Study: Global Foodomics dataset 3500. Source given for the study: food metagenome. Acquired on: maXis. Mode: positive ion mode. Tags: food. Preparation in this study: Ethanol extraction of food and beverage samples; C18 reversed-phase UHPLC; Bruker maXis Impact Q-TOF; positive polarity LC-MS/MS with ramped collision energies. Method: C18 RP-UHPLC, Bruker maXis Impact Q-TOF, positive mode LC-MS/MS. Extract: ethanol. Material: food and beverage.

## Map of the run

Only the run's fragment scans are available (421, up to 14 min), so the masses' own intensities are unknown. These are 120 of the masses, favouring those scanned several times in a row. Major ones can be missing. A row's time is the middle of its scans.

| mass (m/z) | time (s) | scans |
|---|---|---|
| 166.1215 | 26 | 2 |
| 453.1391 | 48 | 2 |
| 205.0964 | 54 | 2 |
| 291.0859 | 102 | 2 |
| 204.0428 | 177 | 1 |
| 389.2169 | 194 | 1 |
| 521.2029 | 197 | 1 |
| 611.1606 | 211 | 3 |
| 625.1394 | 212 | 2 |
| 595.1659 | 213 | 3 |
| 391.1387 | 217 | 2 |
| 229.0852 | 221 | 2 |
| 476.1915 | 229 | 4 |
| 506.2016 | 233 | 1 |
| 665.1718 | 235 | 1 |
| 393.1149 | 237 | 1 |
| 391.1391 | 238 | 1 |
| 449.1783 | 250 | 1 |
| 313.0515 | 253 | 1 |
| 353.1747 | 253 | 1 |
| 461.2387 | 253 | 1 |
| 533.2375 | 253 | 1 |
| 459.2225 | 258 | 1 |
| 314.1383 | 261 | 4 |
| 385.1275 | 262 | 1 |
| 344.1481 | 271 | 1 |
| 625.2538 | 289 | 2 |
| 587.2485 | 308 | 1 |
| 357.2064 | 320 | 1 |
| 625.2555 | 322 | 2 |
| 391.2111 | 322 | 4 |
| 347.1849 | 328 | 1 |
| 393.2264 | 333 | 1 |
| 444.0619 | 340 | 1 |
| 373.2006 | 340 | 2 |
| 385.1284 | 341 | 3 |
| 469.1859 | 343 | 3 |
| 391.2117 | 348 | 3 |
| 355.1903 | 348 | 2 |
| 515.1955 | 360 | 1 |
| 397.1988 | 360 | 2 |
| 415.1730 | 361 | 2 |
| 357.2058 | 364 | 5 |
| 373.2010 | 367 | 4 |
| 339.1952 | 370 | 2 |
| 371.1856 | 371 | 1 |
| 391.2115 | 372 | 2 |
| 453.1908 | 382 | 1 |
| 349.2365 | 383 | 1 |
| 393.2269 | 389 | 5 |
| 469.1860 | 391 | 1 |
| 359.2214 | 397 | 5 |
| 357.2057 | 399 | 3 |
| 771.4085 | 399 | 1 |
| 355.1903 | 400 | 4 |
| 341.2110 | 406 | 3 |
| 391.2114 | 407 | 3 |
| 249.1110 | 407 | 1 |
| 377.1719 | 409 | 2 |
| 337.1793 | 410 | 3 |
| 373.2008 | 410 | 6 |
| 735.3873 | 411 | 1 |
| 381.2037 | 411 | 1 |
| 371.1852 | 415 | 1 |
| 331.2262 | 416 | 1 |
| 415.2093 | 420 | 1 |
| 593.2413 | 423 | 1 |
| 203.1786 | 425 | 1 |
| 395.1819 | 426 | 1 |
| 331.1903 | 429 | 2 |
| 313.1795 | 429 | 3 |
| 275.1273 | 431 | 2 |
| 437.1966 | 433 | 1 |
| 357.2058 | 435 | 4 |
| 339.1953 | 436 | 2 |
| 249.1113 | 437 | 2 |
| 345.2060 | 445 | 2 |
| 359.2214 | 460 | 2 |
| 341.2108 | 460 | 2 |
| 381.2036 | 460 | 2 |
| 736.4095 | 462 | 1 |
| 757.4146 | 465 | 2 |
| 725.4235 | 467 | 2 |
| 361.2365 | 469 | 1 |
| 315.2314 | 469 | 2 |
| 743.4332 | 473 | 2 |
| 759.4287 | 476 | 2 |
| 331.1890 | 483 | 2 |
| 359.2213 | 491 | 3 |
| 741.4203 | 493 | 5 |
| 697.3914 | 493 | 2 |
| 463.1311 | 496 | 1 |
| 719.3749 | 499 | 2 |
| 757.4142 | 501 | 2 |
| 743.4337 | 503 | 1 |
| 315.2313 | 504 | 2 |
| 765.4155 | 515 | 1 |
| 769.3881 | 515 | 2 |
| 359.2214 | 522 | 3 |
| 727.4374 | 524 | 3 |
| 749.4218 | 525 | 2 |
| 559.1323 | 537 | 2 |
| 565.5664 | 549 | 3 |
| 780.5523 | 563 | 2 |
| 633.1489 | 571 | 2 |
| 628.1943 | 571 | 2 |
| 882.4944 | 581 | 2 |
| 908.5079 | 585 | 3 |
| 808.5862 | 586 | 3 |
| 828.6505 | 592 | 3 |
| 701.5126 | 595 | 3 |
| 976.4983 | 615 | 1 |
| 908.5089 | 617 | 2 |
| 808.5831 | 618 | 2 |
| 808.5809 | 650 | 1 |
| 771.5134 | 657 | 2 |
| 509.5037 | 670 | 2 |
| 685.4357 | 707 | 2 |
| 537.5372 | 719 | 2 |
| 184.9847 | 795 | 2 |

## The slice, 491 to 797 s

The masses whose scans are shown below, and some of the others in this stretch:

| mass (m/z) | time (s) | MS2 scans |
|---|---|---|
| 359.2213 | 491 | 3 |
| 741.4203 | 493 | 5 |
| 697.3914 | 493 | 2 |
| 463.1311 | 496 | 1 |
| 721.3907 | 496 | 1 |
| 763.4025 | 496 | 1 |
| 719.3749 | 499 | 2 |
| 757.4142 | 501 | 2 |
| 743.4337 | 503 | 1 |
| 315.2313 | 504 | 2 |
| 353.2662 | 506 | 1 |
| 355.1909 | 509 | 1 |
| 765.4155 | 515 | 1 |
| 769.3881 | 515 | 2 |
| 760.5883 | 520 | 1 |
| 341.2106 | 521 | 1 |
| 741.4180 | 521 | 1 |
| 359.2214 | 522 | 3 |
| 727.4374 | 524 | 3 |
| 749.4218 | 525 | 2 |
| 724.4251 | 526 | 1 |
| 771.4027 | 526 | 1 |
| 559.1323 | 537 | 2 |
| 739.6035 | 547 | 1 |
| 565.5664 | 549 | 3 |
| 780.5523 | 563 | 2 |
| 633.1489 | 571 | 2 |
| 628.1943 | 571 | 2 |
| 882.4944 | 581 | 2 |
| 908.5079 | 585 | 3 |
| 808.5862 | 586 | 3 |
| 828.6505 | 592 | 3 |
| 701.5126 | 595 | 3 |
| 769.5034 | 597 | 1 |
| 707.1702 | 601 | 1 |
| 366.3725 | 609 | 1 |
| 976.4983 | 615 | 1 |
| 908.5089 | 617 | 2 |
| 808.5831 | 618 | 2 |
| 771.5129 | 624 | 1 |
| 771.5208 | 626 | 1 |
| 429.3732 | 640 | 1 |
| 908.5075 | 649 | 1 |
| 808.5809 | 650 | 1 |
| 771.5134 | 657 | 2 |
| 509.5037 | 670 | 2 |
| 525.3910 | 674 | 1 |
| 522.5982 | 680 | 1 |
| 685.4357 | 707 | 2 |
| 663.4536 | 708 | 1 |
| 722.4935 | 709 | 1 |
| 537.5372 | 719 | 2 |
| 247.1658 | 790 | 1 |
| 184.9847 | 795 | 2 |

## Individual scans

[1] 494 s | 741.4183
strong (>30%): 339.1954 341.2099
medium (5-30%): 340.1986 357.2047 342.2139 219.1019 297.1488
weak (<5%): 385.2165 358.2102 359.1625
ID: Formula candidates: C35H66O14P+, score 0.11. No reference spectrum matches.

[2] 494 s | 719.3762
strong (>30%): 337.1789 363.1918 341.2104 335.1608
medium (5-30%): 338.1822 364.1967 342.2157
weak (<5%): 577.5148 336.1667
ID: Formula candidates: C40H56NaO10+, score 0.11. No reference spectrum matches.

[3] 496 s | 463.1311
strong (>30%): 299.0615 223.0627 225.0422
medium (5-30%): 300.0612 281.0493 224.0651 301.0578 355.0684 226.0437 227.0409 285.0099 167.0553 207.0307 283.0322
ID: Formula: undetermined. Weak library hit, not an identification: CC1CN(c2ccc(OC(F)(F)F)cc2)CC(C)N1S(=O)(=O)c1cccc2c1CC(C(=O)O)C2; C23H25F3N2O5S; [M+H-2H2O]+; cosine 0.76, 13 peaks.

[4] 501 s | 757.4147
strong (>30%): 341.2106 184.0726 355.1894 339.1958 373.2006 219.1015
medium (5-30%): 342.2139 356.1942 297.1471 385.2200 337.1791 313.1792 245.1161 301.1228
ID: Formula candidates: C42H61O12+, score 0.29. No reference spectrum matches.

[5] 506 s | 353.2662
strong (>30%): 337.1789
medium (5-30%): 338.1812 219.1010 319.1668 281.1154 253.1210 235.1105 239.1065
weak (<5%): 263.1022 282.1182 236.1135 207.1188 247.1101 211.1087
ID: Ion formula C19H38NaO4+; adduct and structure open. This ion alone may not settle the call. Some main peaks are unassigned, so the spectrum may be mixed.

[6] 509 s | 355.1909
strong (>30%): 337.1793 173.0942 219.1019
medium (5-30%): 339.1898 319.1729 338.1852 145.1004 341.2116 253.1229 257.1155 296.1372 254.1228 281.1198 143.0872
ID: Ion formula C22H27O4+; adduct and structure open. (p = 0.99).
Peak assignments: 337.1793 C22H25O3+; 257.1155 C16H17O3+; 219.1019 C13H15O3+; 173.0942 C12H13O+; 145.1004 C11H13+

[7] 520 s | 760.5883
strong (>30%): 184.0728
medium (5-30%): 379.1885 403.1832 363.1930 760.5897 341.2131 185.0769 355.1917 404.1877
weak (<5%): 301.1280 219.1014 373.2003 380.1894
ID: [M+H]+ of PC 34:1, C42H82NO8P (rule-based lipid annotation). Only the total of carbons and double bonds is known.
Peak assignments: 760.5897 C42H83NO8P+ precursor; 403.1832 C19H32O7P+; 219.1014 C13H15O3+; 184.0728 C5H15NO4P+

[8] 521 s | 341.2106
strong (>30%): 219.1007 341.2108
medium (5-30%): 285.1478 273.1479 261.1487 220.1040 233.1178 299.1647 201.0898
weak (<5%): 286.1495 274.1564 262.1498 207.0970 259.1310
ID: Ion formula C22H29O3+; adduct and structure open. (p = 1.00).
Peak assignments: 341.2108 C22H29O3+ precursor; 299.1647 C19H23O3+; 285.1478 C18H21O3+; 273.1479 C17H21O3+; 261.1487 C16H21O3+; 219.1007 C13H15O3+; 201.0898 C13H13O2+

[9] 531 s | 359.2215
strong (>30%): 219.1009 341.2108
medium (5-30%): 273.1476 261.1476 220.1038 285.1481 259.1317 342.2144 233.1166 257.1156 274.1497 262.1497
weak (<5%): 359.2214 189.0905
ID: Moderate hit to Cannabidiolic acid, C=C(C)C1CCC(C)=CC1c1c(O)cc(CCCCC)c(C(=O)O)c1O; C22H30O4 as [M+H]+. The formula is firmer than the structure.
Peak assignments: 359.2214 C22H31O4+ precursor; 341.2108 C22H29O3+; 285.1481 C18H21O3+; 273.1476 C17H21O3+; 261.1476 C16H21O3+; 259.1317 C16H19O3+; 257.1156 C16H17O3+; 233.1166 C14H17O3+; 219.1009 C13H15O3+; 189.0905 C12H13O2+

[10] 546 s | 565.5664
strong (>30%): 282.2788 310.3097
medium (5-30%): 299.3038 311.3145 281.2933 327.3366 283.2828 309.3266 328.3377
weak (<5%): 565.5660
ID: [M+H]+ of C36H72N2O2; a weak lead is N-[2-(hexadecanoylamino)ethyl]octadecanamide, CCCCCCCCCCCCCCCCCC(=O)NCCNC(=O)CCCCCCCCCCCCCCC or something close to it. (p = 0.52).
Peak assignments: 565.5660 C36H73N2O2+ precursor; 327.3366 C20H43N2O+; 310.3097 C20H40NO+; 309.3266 C20H41N2+; 299.3038 C18H39N2O+; 282.2788 C18H36NO+; 281.2933 C18H37N2+
Ranked candidates for C36H72N2O2 [M+H]+: N-[2-(hexadecanoylamino)ethyl]octadecanamide, CCCCCCCCCCCCCCCCCC(=O)NCCNC(=O)CCCCCCCCCCCCCCC 43%; none of these 57%

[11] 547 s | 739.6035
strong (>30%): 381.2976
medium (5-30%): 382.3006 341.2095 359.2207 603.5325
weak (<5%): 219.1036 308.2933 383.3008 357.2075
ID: Ion formula C42H84NaO8+; adduct and structure open. (p = 0.96)

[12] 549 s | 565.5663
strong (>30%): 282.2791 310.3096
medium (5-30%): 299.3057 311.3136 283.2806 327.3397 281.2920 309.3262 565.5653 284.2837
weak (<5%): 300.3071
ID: [M+H]+ of C36H72N2O2; a weak lead is N-[2-(hexadecanoylamino)ethyl]octadecanamide, CCCCCCCCCCCCCCCCCC(=O)NCCNC(=O)CCCCCCCCCCCCCCC or something close to it. (p = 0.52).
Peak assignments: 565.5653 C36H73N2O2+ precursor; 310.3096 C20H40NO+; 309.3262 C20H41N2+; 299.3057 C18H39N2O+; 282.2791 C18H36NO+; 281.2920 C18H37N2+
Ranked candidates for C36H72N2O2 [M+H]+: N-[2-(hexadecanoylamino)ethyl]octadecanamide, CCCCCCCCCCCCCCCCCC(=O)NCCNC(=O)CCCCCCCCCCCCCCC 43%; none of these 57%

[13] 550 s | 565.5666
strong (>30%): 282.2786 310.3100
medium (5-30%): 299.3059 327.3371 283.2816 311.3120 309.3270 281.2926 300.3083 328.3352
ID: [M+H]+ of C36H72N2O2; a weak lead is N-[2-(hexadecanoylamino)ethyl]octadecanamide, CCCCCCCCCCCCCCCCCC(=O)NCCNC(=O)CCCCCCCCCCCCCCC or something close to it. (p = 0.52).
Peak assignments: 327.3371 C20H43N2O+; 310.3100 C20H40NO+; 309.3270 C20H41N2+; 299.3059 C18H39N2O+; 282.2786 C18H36NO+; 281.2926 C18H37N2+
Ranked candidates for C36H72N2O2 [M+H]+: N-[2-(hexadecanoylamino)ethyl]octadecanamide, CCCCCCCCCCCCCCCCCC(=O)NCCNC(=O)CCCCCCCCCCCCCCC 43%; none of these 57%

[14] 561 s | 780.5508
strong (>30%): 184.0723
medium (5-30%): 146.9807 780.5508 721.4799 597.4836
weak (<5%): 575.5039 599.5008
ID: Tentative composition C42H80NNaO8P+. (p = 0.62).
Peak assignments: 780.5508 C42H80NNaO8P+ precursor; 146.9807 C2H5NaO4P+

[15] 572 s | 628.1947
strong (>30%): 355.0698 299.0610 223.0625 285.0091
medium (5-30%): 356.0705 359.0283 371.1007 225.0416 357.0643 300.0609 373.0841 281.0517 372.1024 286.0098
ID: Likely siloxane background ion. (p = 0.95)

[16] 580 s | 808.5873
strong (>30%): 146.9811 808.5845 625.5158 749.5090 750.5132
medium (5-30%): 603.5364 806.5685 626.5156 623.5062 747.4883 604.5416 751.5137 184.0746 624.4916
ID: Ion formula C44H84NNaO8P+; adduct and structure open. (p = 0.95).
Peak assignments: 808.5845 C44H84NNaO8P+ precursor; 750.5132 C41H76NaO8P+•; 749.5090 C41H75NaO8P+; 146.9811 C2H5NaO4P+

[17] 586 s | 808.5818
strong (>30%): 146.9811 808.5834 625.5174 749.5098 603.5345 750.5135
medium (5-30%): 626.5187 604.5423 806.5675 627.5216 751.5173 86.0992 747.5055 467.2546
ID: Ion C44H84NNaO8P+, likely [M+Na]+ of C44H84NO8P; structure open. (p = 0.71).
Peak assignments: 808.5834 C44H84NNaO8P+ precursor; 750.5135 C41H76NaO8P+•; 749.5098 C41H75NaO8P+; 146.9811 C2H5NaO4P+

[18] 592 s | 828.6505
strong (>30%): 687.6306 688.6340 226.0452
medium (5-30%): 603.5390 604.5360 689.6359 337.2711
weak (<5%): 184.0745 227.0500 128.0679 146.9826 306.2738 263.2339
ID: Tentative composition C47H91NO8P+. This scan alone may not settle the call.

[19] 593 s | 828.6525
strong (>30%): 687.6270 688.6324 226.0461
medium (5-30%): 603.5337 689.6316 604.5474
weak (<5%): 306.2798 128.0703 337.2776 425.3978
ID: Tentative composition C47H91NO8P+.
Peak assignments: 688.6324 C41H87NO4P+; 687.6270 C45H83O4+; 603.5337 C39H71O4+; 226.0461 C6H13NO6P+; 128.0703 C6H10NO2+

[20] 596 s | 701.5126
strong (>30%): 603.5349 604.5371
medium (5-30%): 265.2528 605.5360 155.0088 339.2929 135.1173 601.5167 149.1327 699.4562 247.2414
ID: Ion C39H74O8P+, likely [M+H]+ of C39H73O8P; structure open. (p = 0.99). Likely class: Glycerophospholipids.
Peak assignments: 603.5349 C39H71O4+; 601.5167 C39H69O4+; 265.2528 C18H33O+; 247.2414 C18H31+; 155.0088 C3H8O5P+; 149.1327 C11H17+

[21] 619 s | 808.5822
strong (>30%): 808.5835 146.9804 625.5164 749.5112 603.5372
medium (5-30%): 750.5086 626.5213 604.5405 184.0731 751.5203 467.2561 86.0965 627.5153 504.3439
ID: Ion C44H84NNaO8P+, likely [M+Na]+ of C44H84NO8P; structure open. (p = 0.71).
Peak assignments: 808.5835 C44H84NNaO8P+ precursor; 751.5203 C41H77NaO8P+; 750.5086 C41H76NaO8P+•; 146.9804 C2H5NaO4P+; 86.0965 C5H12N+

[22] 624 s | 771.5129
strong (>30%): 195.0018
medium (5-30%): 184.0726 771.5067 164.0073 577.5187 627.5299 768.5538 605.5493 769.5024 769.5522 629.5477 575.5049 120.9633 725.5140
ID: Tentative composition C40H77NaO10P+.
Peak assignments: 629.5477 C39H74NaO4+; 627.5299 C39H72NaO4+; 605.5493 C39H73O4+; 577.5187 C37H69O4+; 195.0018 C3H9NaO6P+

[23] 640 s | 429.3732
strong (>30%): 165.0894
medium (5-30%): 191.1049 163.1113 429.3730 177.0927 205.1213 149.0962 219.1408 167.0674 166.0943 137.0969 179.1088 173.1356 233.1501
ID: Ion formula C29H49O2+; adduct and structure open. (p = 0.98).
Peak assignments: 429.3730 C29H49O2+ precursor; 205.1213 C13H17O2+; 191.1049 C12H15O2+; 165.0894 C10H13O2+; 163.1113 C11H15O+; 149.0962 C10H13O+
Ranked candidates for C29H48O2 [M+H]+: Cc1c(C)c2c(c(C)c1O)CCC(C)(C=CCC(C)CCCC(C)CCCC(C)C)O2 26%; none of these 74%

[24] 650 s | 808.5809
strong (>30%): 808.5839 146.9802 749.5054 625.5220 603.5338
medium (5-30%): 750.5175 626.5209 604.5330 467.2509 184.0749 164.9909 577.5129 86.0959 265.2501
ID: Ion C44H84NNaO8P+, likely [M+Na]+ of C44H84NO8P; structure open. (p = 0.71). Likely class: Glycerophospholipids.
Peak assignments: 808.5839 C44H84NNaO8P+ precursor; 750.5175 C41H76NaO8P+•; 749.5054 C41H75NaO8P+; 467.2509 C23H41NaO6P+; 184.0749 C12H10NO+; 164.9909 C2H7NaO5P+; 146.9802 C2H5NaO4P+; 86.0959 C5H12N+

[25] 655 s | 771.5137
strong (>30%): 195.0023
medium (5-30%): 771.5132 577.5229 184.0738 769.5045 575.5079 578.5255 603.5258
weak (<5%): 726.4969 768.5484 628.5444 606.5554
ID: Ion formula C42H76O10P+; adduct and structure open. This scan alone may not settle the call. Some main peaks are unassigned, so the spectrum may be mixed.

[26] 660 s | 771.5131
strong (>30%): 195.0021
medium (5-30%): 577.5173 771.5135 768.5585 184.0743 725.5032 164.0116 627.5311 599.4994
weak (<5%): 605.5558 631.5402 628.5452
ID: Tentative composition C40H77NaO10P+.
Peak assignments: 771.5135 C40H77NaO10P+ precursor; 725.5032 C39H75NaO8P+; 631.5402 C37H76O5P+; 627.5311 C39H72NaO4+; 195.0021 C3H9NaO6P+

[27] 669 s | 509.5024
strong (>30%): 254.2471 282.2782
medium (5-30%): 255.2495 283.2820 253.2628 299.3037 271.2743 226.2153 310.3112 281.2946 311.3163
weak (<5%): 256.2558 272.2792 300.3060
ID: [M+H]+ of C32H64N2O2; a weak lead is N-[2-(tetradecanoylamino)ethyl]hexadecanamide, CCCCCCCCCCCCCCCC(=O)NCCNC(=O)CCCCCCCCCCCCC or something close to it. (p = 0.50).
Peak assignments: 299.3037 C18H39N2O+; 282.2782 C18H36NO+; 281.2946 C18H37N2+; 271.2743 C16H35N2O+; 254.2471 C16H32NO+; 253.2628 C16H33N2+; 226.2153 C14H28NO+

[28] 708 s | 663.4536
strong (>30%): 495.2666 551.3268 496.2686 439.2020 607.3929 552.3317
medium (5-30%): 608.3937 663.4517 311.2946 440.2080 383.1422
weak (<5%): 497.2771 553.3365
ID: Putatively Tris(2,4-di-tert-butylphenyl)phosphate (C42H63O4P, [M+H]+): CC(C)(C)c1ccc(OP(=O)(Oc2ccc(C(C)(C)C)cc2C(C)(C)C)Oc2ccc(C(C)(C)C)cc2C(C)(C)C)c(C(C)(C)C)c1.
Peak assignments: 663.4517 C42H64O4P+ precursor; 608.3937 C38H57O4P+•; 551.3268 C34H48O4P+; 497.2771 C30H42O4P+; 495.2666 C30H40O4P+; 439.2020 C26H32O4P+

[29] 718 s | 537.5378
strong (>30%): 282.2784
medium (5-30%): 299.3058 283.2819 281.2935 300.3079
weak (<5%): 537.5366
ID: Ion C34H69N2O2+, likely [M+H]+ of C34H68N2O2; structure open. (p = 0.98).
Peak assignments: 537.5366 C34H69N2O2+ precursor; 299.3058 C18H39N2O+; 282.2784 C18H36NO+; 281.2935 C18H37N2+
Ranked candidates for C34H68N2O2 [M+H]+: N-[2-(hexadecanoylamino)ethyl]hexadecanamide, CCCCCCCCCCCCCCCC(=O)NCCNC(=O)CCCCCCCCCCCCCCC 56%; none of these 44%

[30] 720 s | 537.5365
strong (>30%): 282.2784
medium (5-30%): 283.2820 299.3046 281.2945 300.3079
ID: [M+H]+ of C34H68N2O2; a weak lead is N-[2-(hexadecanoylamino)ethyl]hexadecanamide, CCCCCCCCCCCCCCCC(=O)NCCNC(=O)CCCCCCCCCCCCCCC or something close to it. (p = 0.68).
Peak assignments: 299.3046 C18H39N2O+; 282.2784 C18H36NO+; 281.2945 C18H37N2+

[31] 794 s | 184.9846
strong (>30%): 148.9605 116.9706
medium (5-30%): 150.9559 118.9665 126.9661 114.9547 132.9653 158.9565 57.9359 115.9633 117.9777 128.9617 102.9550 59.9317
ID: Likely inorganic or metal-containing ion. (p = 0.80)

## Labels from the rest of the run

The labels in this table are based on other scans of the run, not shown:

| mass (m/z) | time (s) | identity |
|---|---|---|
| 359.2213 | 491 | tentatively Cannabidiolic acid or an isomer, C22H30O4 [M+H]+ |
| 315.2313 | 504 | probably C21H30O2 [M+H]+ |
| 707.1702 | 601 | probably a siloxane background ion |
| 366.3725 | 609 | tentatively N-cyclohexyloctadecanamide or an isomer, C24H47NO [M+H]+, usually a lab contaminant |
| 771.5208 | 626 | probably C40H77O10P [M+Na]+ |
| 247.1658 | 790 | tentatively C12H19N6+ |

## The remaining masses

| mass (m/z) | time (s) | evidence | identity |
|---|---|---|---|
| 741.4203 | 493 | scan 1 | no label |
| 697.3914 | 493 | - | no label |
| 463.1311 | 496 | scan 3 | no label |
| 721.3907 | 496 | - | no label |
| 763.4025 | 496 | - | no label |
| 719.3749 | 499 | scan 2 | no label |
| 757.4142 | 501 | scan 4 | no label |
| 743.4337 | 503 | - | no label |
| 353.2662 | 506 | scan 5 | probably C19H38NaO4+ (the spectrum may be mixed) |
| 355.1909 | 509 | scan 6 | C22H27O4+ |
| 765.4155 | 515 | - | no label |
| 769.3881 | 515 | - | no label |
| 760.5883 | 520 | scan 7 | PC 34:1, C42H82NO8P [M+H]+ |
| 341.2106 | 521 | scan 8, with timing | probably [M+H-H2O]+ of the molecule that gives 359.2214 (tentatively Cannabidiolic acid or an isomer) |
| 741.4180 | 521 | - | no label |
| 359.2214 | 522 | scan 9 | tentatively Cannabidiolic acid or an isomer, C22H30O4 [M+H]+ |
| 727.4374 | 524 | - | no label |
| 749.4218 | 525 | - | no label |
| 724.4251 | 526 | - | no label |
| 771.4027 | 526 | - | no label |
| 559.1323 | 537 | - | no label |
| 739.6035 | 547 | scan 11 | C42H84NaO8+ |
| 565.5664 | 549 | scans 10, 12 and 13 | tentatively N-[2-(hexadecanoylamino)ethyl]octadecanamide or an isomer, C36H72N2O2 [M+H]+, usually a lab contaminant |
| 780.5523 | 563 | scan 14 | tentatively C42H80NNaO8P+ |
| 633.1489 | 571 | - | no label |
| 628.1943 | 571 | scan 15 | probably a siloxane background ion |
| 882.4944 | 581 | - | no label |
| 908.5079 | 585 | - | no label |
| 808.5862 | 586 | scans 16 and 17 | probably C44H84NO8P [M+Na]+ |
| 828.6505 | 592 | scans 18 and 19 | tentatively C47H91NO8P+ |
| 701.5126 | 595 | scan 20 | probably C39H73O8P [M+H]+ |
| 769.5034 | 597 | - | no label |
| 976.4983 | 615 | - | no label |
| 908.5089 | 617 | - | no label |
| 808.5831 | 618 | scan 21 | probably C44H84NO8P [M+Na]+ |
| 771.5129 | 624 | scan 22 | tentatively C40H77NaO10P+ |
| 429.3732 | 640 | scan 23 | C29H49O2+ |
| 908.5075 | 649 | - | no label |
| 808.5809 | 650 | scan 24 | probably C44H84NO8P [M+Na]+ |
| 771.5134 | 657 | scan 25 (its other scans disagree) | probably C42H76O10P+ (the spectrum may be mixed) |
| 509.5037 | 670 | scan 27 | tentatively N-[2-(tetradecanoylamino)ethyl]hexadecanamide or an isomer, C32H64N2O2 [M+H]+, usually a lab contaminant |
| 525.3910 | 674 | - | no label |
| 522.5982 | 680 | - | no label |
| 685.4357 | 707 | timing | probably [M+Na]+ of the molecule that gives 663.4536 (putatively Tris(2,4-di-tert-butylphenyl)phosphate), usually a lab contaminant |
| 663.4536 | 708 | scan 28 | putatively Tris(2,4-di-tert-butylphenyl)phosphate, C42H63O4P [M+H]+, usually a lab contaminant |
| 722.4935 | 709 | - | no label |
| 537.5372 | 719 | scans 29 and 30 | tentatively N-[2-(hexadecanoylamino)ethyl]hexadecanamide or an isomer, C34H68N2O2 [M+H]+, usually a lab contaminant |
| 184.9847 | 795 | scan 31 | probably an inorganic or metal-containing ion |

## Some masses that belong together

- At 522 s, 2 masses probably come from one molecule, tentatively Cannabidiolic acid or an isomer (C22H30O4): 359.2214 [M+H]+ and 341.2106 [M+H-H2O]+.
- At 708 s, 2 masses probably come from one molecule, putatively Tris(2,4-di-tert-butylphenyl)phosphate (C42H63O4P), usually a lab contaminant: 663.4536 [M+H]+ and 685.4357 [M+Na]+.